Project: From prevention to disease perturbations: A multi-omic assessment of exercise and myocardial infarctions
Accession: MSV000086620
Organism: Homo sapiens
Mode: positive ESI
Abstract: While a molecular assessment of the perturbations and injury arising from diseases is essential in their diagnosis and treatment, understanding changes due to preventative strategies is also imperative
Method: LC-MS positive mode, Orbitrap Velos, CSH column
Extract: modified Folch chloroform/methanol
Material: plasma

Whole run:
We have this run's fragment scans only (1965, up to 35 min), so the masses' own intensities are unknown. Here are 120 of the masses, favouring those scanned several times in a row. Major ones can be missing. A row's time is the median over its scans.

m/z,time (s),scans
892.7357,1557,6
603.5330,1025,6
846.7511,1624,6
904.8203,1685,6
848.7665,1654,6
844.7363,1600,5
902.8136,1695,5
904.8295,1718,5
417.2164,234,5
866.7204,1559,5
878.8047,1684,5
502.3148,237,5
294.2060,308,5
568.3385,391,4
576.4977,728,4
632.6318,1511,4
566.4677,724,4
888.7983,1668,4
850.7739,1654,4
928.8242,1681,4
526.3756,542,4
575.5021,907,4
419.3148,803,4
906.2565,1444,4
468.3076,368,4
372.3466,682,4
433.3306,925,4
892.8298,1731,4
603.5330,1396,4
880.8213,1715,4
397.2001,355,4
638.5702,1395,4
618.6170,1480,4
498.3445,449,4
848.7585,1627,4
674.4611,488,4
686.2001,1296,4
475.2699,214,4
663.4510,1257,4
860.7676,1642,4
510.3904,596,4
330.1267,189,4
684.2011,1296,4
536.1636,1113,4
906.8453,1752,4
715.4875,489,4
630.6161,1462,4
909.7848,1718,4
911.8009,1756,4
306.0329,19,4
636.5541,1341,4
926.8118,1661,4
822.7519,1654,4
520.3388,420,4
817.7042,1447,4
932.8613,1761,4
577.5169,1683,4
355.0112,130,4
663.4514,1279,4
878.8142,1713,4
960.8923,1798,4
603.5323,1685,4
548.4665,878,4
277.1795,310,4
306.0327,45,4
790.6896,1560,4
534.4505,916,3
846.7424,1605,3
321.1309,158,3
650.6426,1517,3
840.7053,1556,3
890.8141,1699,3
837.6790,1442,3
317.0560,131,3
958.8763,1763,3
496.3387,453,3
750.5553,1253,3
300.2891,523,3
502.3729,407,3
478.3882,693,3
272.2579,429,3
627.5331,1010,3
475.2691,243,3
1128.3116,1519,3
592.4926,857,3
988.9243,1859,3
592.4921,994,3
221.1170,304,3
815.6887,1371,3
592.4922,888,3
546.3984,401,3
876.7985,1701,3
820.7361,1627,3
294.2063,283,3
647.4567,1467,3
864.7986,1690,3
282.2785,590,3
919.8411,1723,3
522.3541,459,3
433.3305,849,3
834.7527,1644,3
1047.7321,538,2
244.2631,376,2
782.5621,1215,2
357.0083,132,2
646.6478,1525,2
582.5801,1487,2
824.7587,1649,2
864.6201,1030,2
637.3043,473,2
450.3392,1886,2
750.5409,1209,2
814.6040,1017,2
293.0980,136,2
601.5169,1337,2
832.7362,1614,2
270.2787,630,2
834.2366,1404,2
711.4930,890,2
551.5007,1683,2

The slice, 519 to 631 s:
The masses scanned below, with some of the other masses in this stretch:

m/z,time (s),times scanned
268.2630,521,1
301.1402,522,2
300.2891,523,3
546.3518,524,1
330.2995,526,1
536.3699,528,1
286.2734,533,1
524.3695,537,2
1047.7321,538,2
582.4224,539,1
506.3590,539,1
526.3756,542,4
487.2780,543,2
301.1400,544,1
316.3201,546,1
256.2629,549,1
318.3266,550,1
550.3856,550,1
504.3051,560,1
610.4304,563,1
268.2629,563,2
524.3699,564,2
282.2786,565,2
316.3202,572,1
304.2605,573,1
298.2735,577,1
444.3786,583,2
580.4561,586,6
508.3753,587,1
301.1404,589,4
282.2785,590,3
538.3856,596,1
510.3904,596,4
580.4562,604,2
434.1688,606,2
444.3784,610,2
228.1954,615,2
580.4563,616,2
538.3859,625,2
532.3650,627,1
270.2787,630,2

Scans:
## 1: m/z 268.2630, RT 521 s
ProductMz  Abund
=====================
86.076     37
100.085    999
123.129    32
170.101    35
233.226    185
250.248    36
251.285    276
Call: Ion formula C17H34NO+; adduct and structure open. This scan alone may not settle the call. Much of the strong signal is not assigned to this ion.

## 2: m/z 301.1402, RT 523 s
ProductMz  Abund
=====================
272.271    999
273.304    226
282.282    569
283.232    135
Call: Ion formula probably C16H22NaO4+. Much of the strong signal is not assigned to this ion.

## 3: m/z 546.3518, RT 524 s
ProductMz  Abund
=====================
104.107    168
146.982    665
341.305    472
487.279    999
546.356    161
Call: A weak lead: LPC 18:0, C26H54NO7P, [M+Na]+. Confidence 0.52.
Annotated peaks: 546.356 C26H54NNaO7P+ precursor; 487.279 C23H45NaO7P+ (loss of C3H9N); 341.305 C21H41O3+; 146.982 C2H5NaO4P+; 104.107 C5H14NO+

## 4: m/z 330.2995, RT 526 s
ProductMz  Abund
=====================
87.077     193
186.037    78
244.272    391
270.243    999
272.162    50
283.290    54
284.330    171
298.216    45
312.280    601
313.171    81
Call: Ion formula C19H40NO3+; adduct and structure open.

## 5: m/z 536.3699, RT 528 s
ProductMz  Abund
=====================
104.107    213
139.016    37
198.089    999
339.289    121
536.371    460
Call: Likely the lipid LPC 19:1 or its isomer PC O-19:1 (C27H54NO7P, [M+H]+). Confidence 0.83.
Annotated peaks: 536.371 C27H55NO7P+ precursor; 339.289 C21H39O3+; 198.089 C6H17NO4P+; 104.107 C5H14NO+

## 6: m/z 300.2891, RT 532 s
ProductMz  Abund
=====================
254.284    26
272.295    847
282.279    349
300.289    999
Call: Ion C18H38NO2+, likely [M+H]+ of C18H37NO2; structure open. Confidence 0.77.
Annotated peaks: 300.289 C18H38NO2+ precursor; 282.279 C18H36NO+ (loss of H2O); 272.295 C17H38NO+ (loss of CO)

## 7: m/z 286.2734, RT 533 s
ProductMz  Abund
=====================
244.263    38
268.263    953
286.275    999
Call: Ion C17H36NO2+, likely [M+H]+ of C17H35NO2; structure open. Confidence 0.90.
Annotated peaks: 286.275 C17H36NO2+ precursor; 268.263 C17H34NO+ (loss of H2O)

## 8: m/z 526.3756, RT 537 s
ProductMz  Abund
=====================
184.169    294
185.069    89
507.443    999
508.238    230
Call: Ion formula C26H55NO7P+; adduct and structure open. What was isolated is the M+2 isotope of that ion.

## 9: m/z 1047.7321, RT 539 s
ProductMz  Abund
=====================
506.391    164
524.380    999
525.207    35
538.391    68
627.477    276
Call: Ion formula C52H109N2O14P2+; adduct and structure open. This scan alone may not settle the call. Much of the strong signal is not assigned to this ion.

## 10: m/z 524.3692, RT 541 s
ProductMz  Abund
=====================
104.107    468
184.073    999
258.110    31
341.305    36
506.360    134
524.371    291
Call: [M+H]+ of LPC 18:0, C26H54NO7P (rule-based lipid annotation).
Annotated peaks: 524.371 C26H55NO7P+ precursor; 506.360 C26H53NO6P+ (loss of H2O); 184.073 C5H15NO4P+; 104.107 C5H14NO+

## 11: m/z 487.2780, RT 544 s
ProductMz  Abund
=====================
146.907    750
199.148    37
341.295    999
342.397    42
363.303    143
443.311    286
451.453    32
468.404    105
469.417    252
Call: Ion formula probably C23H45NaO7P+. This scan alone may not settle the call.

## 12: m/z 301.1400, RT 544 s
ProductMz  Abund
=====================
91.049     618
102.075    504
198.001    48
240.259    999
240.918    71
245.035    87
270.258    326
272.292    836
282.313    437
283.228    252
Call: Ion formula C16H22NaO4+; adduct and structure open. This ion alone may not settle the call. Much of the strong signal is not assigned to this ion.

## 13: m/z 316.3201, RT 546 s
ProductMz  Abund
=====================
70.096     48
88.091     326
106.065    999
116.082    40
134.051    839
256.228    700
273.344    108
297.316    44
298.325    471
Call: Ion formula C19H42NO2+; adduct and structure open.

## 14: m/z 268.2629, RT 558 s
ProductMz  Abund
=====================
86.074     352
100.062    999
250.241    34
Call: Ion formula probably C17H34NO+. This scan alone may not settle the call. Much of the strong signal is not assigned to this ion.

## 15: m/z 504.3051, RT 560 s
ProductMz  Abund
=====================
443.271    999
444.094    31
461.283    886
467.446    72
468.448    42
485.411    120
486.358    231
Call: Ion formula probably C23H48NNaO7P+. This scan alone may not settle the call. Much of the strong signal is not assigned to this ion.

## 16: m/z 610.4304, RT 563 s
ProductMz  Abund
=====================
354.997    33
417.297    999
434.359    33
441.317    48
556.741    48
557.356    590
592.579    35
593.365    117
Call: Ion formula C34H60NO8+; adduct and structure open. This scan alone may not settle the call.

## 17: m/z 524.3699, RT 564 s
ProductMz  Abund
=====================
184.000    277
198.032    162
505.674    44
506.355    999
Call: Ion formula probably C26H55NO7P+.

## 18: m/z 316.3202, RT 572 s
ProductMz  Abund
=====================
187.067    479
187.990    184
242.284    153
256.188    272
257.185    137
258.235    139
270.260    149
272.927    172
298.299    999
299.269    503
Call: Ion formula probably C19H42NO2+.

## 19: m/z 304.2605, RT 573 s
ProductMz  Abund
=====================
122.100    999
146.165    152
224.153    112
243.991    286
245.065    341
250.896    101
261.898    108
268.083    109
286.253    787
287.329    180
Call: Ion formula C18H35NNaO+; adduct and structure open. This ion alone may not settle the call. Much of the strong signal is not assigned to this ion.

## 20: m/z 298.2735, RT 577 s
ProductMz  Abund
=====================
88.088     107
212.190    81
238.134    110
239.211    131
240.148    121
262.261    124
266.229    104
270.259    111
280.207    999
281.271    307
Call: Ion formula probably C18H36NO2+. Much of the strong signal is not assigned to this ion.

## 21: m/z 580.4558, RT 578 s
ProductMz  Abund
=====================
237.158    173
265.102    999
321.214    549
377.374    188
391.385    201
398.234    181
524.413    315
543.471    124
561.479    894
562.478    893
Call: Ion formula probably C34H62NO6+.

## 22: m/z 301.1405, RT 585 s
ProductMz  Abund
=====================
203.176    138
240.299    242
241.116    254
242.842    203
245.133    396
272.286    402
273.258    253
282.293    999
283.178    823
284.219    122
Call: Ion formula probably C16H22NaO4+. This ion alone may not settle the call.

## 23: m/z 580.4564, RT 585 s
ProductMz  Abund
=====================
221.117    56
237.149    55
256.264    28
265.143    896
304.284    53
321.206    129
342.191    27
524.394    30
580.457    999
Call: Ion formula probably C34H62NO6+. This scan alone may not settle the call. Confidence 0.58.
Annotated peaks: 580.457 C34H62NO6+ precursor; 321.206 C19H29O4+; 304.284 C17H38NO3+; 265.143 C15H21O4+; 237.149 C14H21O3+; 221.117 C13H17O3+

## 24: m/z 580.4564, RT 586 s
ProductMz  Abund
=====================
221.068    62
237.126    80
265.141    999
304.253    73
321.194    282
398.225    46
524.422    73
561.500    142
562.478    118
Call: Ion formula probably C34H62NO6+. This scan alone may not settle the call.

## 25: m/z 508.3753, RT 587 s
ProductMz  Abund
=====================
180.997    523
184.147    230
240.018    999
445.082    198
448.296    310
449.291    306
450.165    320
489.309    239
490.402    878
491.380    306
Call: Ion formula probably C26H55NO6P+. This scan alone may not settle the call.

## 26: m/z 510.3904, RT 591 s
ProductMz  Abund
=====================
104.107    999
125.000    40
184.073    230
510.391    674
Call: Likely the lipid LPC O-18:0 (C26H56NO6P, [M+H]+). Confidence 0.76.
Annotated peaks: 510.391 C26H57NO6P+ precursor; 184.073 C5H15NO4P+; 125.000 C2H6O4P+; 104.107 C5H14NO+

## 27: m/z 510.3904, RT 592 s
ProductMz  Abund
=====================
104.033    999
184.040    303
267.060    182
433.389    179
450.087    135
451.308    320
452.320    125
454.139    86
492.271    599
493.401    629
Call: Ion formula probably C26H57NO6P+. This scan alone may not settle the call.

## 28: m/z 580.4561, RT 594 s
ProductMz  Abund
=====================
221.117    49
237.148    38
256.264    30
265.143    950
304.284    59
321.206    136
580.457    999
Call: Ion formula probably C34H62NO6+. This scan alone may not settle the call. Confidence 0.69.
Annotated peaks: 580.457 C34H62NO6+ precursor; 321.206 C19H29O4+; 304.284 C17H38NO3+; 265.143 C15H21O4+; 221.117 C13H17O3+

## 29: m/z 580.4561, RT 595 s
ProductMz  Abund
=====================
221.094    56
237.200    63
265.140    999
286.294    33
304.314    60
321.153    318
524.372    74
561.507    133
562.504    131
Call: Ion formula probably C34H62NO6+. This scan alone may not settle the call. Much of the strong signal is not assigned to this ion.

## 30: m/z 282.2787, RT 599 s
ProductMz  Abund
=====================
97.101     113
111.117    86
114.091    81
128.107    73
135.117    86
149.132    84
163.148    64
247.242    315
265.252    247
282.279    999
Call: A weak lead: FA 18:1 amide, C18H35NO, [M+H]+. Confidence 0.61.
Annotated peaks: 282.279 C18H36NO+ precursor; 265.252 C18H33O+ (loss of NH3); 247.242 C18H31+ (loss of H2O + NH3); 149.132 C11H17+; 135.117 C10H15+; 128.107 C7H14NO+; 114.091 C6H12NO+; 111.117 C8H15+; 97.101 C7H13+

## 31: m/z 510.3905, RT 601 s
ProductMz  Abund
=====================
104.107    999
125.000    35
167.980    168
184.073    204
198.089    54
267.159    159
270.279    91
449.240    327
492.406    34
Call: A weak lead: LPC O-18:0, C26H56NO6P, [M+H]+. Confidence 0.67.
Annotated peaks: 270.279 C17H36NO+; 198.089 C6H17NO4P+; 184.073 C5H15NO4P+; 104.107 C5H14NO+

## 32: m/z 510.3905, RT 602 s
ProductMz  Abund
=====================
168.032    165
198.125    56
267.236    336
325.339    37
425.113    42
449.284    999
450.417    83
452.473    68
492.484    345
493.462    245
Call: Ion formula C26H57NO6P+; adduct and structure open. This scan alone may not settle the call. Much of the strong signal is not assigned to this ion.

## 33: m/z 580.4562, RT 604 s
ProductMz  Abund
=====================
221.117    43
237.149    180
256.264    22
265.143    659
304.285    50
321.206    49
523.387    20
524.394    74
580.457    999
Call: Ion formula probably C34H62NO6+. This scan alone may not settle the call. Confidence 0.68.
Annotated peaks: 580.457 C34H62NO6+ precursor; 524.394 C30H54NO6+ (loss of C4H8); 321.206 C19H29O4+; 304.285 C17H38NO3+; 265.143 C15H21O4+; 237.149 C14H21O3+; 221.117 C13H17O3+

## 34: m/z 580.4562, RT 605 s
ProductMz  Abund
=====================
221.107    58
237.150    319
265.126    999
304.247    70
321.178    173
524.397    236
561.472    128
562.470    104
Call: Ion formula probably C34H62NO6+. This scan alone may not settle the call. Much of the strong signal is not assigned to this ion.

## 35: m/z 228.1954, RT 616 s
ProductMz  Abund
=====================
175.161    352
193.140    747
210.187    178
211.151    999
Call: Ion formula probably C13H26NO2+. This scan alone may not settle the call. Much of the strong signal is not assigned to this ion.

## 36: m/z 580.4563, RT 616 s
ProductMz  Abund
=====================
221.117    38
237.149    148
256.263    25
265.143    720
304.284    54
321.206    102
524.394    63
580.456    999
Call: Ranked ion formulas (unconfirmed): C34H62NO6+, score 0.87. Assuming C34H62NO6+: peaks explained: 524.394 C30H54NO6+, 321.206 C19H29O4+, 304.284 C17H38NO3+, 265.143 C15H21O4+, 237.149 C14H21O3+, 221.117 C13H17O3+. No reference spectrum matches.

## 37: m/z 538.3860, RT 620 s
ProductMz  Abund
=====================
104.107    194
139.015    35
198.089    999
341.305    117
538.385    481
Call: Ion C27H57NO7P+, likely [M+H]+ of C27H56NO7P; structure open. Confidence 0.87. Likely class: Glycerophospholipids.
Annotated peaks: 538.385 C27H57NO7P+ precursor; 341.305 C21H41O3+; 198.089 C6H17NO4P+; 104.107 C5H14NO+
Candidates, with the chance of each: CCCCCCCCCCCCCCCCOCC(COP(=O)([O-])OCCC[N+](C)(C)C)OC(C)=O as [M+H]+ 0.07; CCCCCCCCCCCCCCCCOCC(COP(=O)(OC)OCC[N+](C)(C)C)OC(C)=O as [M]+ 0.04; CCCCCCCCCCCCCCCCCC(=O)OCC(O)COP(=O)([O-])OCCC[N+](C)(C)C as [M+H]+ 0.04; not listed 0.85

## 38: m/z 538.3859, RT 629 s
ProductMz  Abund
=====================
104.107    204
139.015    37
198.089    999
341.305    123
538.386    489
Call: Ion C27H57NO7P+, likely [M+H]+ of C27H56NO7P; structure open. Confidence 0.87. Likely class: Glycerophospholipids.
Annotated peaks: 538.386 C27H57NO7P+ precursor; 341.305 C21H41O3+; 198.089 C6H17NO4P+; 104.107 C5H14NO+
Candidates, with the chance of each: CCCCCCCCCCCCCCCCOCC(COP(=O)([O-])OCCC[N+](C)(C)C)OC(C)=O as [M+H]+ 0.07; CCCCCCCCCCCCCCCCOCC(COP(=O)(OC)OCC[N+](C)(C)C)OC(C)=O as [M]+ 0.04; CCCCCCCCCCCCCCCCCC(=O)OCC(O)COP(=O)([O-])OCCC[N+](C)(C)C as [M+H]+ 0.04; not listed 0.85

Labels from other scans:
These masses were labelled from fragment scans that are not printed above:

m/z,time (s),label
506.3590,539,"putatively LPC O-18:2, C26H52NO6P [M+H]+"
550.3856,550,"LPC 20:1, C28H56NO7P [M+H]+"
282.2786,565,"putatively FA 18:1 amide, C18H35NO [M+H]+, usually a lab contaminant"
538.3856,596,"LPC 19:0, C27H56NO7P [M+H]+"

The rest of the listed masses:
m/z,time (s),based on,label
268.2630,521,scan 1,probably C17H34NO+ (the spectrum may be mixed)
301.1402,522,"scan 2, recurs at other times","tentatively C16H22NaO4+ (the spectrum may be mixed) (perhaps background, or a peak's tail)"
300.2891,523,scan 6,probably C18H37NO2 [M+H]+
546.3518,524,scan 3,"tentatively LPC 18:0, C26H54NO7P [M+Na]+"
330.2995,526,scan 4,probably C19H40NO3+
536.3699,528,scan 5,"likely LPC 19:1 or its isomer PC O-19:1, C27H54NO7P [M+H]+"
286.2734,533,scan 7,probably C17H35NO2 [M+H]+
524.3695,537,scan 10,"LPC 18:0, C26H54NO7P [M+H]+"
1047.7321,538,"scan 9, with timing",probably [2M+H]+ of the molecule that gives 524.3695 (LPC 18:0)
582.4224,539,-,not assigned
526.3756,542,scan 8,perhaps an isotope peak of C26H55NO7P+
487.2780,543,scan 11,tentatively C23H45NaO7P+
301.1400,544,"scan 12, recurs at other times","probably C16H22NaO4+ (the spectrum may be mixed) (perhaps background, or a peak's tail)"
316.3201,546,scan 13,probably C19H42NO2+
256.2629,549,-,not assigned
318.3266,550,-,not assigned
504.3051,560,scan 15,tentatively C23H48NNaO7P+ (the spectrum may be mixed)
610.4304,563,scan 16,probably C34H60NO8+
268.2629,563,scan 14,tentatively C17H34NO+ (the spectrum may be mixed)
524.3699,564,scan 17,tentatively C26H55NO7P+
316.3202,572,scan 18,tentatively C19H42NO2+
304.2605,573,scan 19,probably C18H35NNaO+ (the spectrum may be mixed)
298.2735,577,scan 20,tentatively C18H36NO2+ (the spectrum may be mixed)
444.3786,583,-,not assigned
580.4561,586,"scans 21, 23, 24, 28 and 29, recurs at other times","tentatively C34H62NO6+ (perhaps background, or a peak's tail)"
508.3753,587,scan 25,tentatively C26H55NO6P+
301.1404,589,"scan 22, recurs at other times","tentatively C16H22NaO4+ (perhaps background, or a peak's tail)"
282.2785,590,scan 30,"tentatively FA 18:1 amide, C18H35NO [M+H]+, usually a lab contaminant"
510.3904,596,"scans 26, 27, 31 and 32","likely LPC O-18:0, C26H56NO6P [M+H]+"
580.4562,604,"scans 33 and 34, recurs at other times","tentatively C34H62NO6+ (perhaps background, or a peak's tail)"
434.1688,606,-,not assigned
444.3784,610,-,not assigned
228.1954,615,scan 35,tentatively C13H26NO2+ (the spectrum may be mixed)
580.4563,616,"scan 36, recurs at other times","not assigned (perhaps background, or a peak's tail)"
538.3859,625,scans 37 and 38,probably C27H56NO7P [M+H]+
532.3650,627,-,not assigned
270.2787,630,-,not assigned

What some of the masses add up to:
- At 537 s, 2 masses probably come from one molecule, LPC 18:0 (C26H54NO7P): 524.3695 [M+H]+ and 1047.7321 [2M+H]+.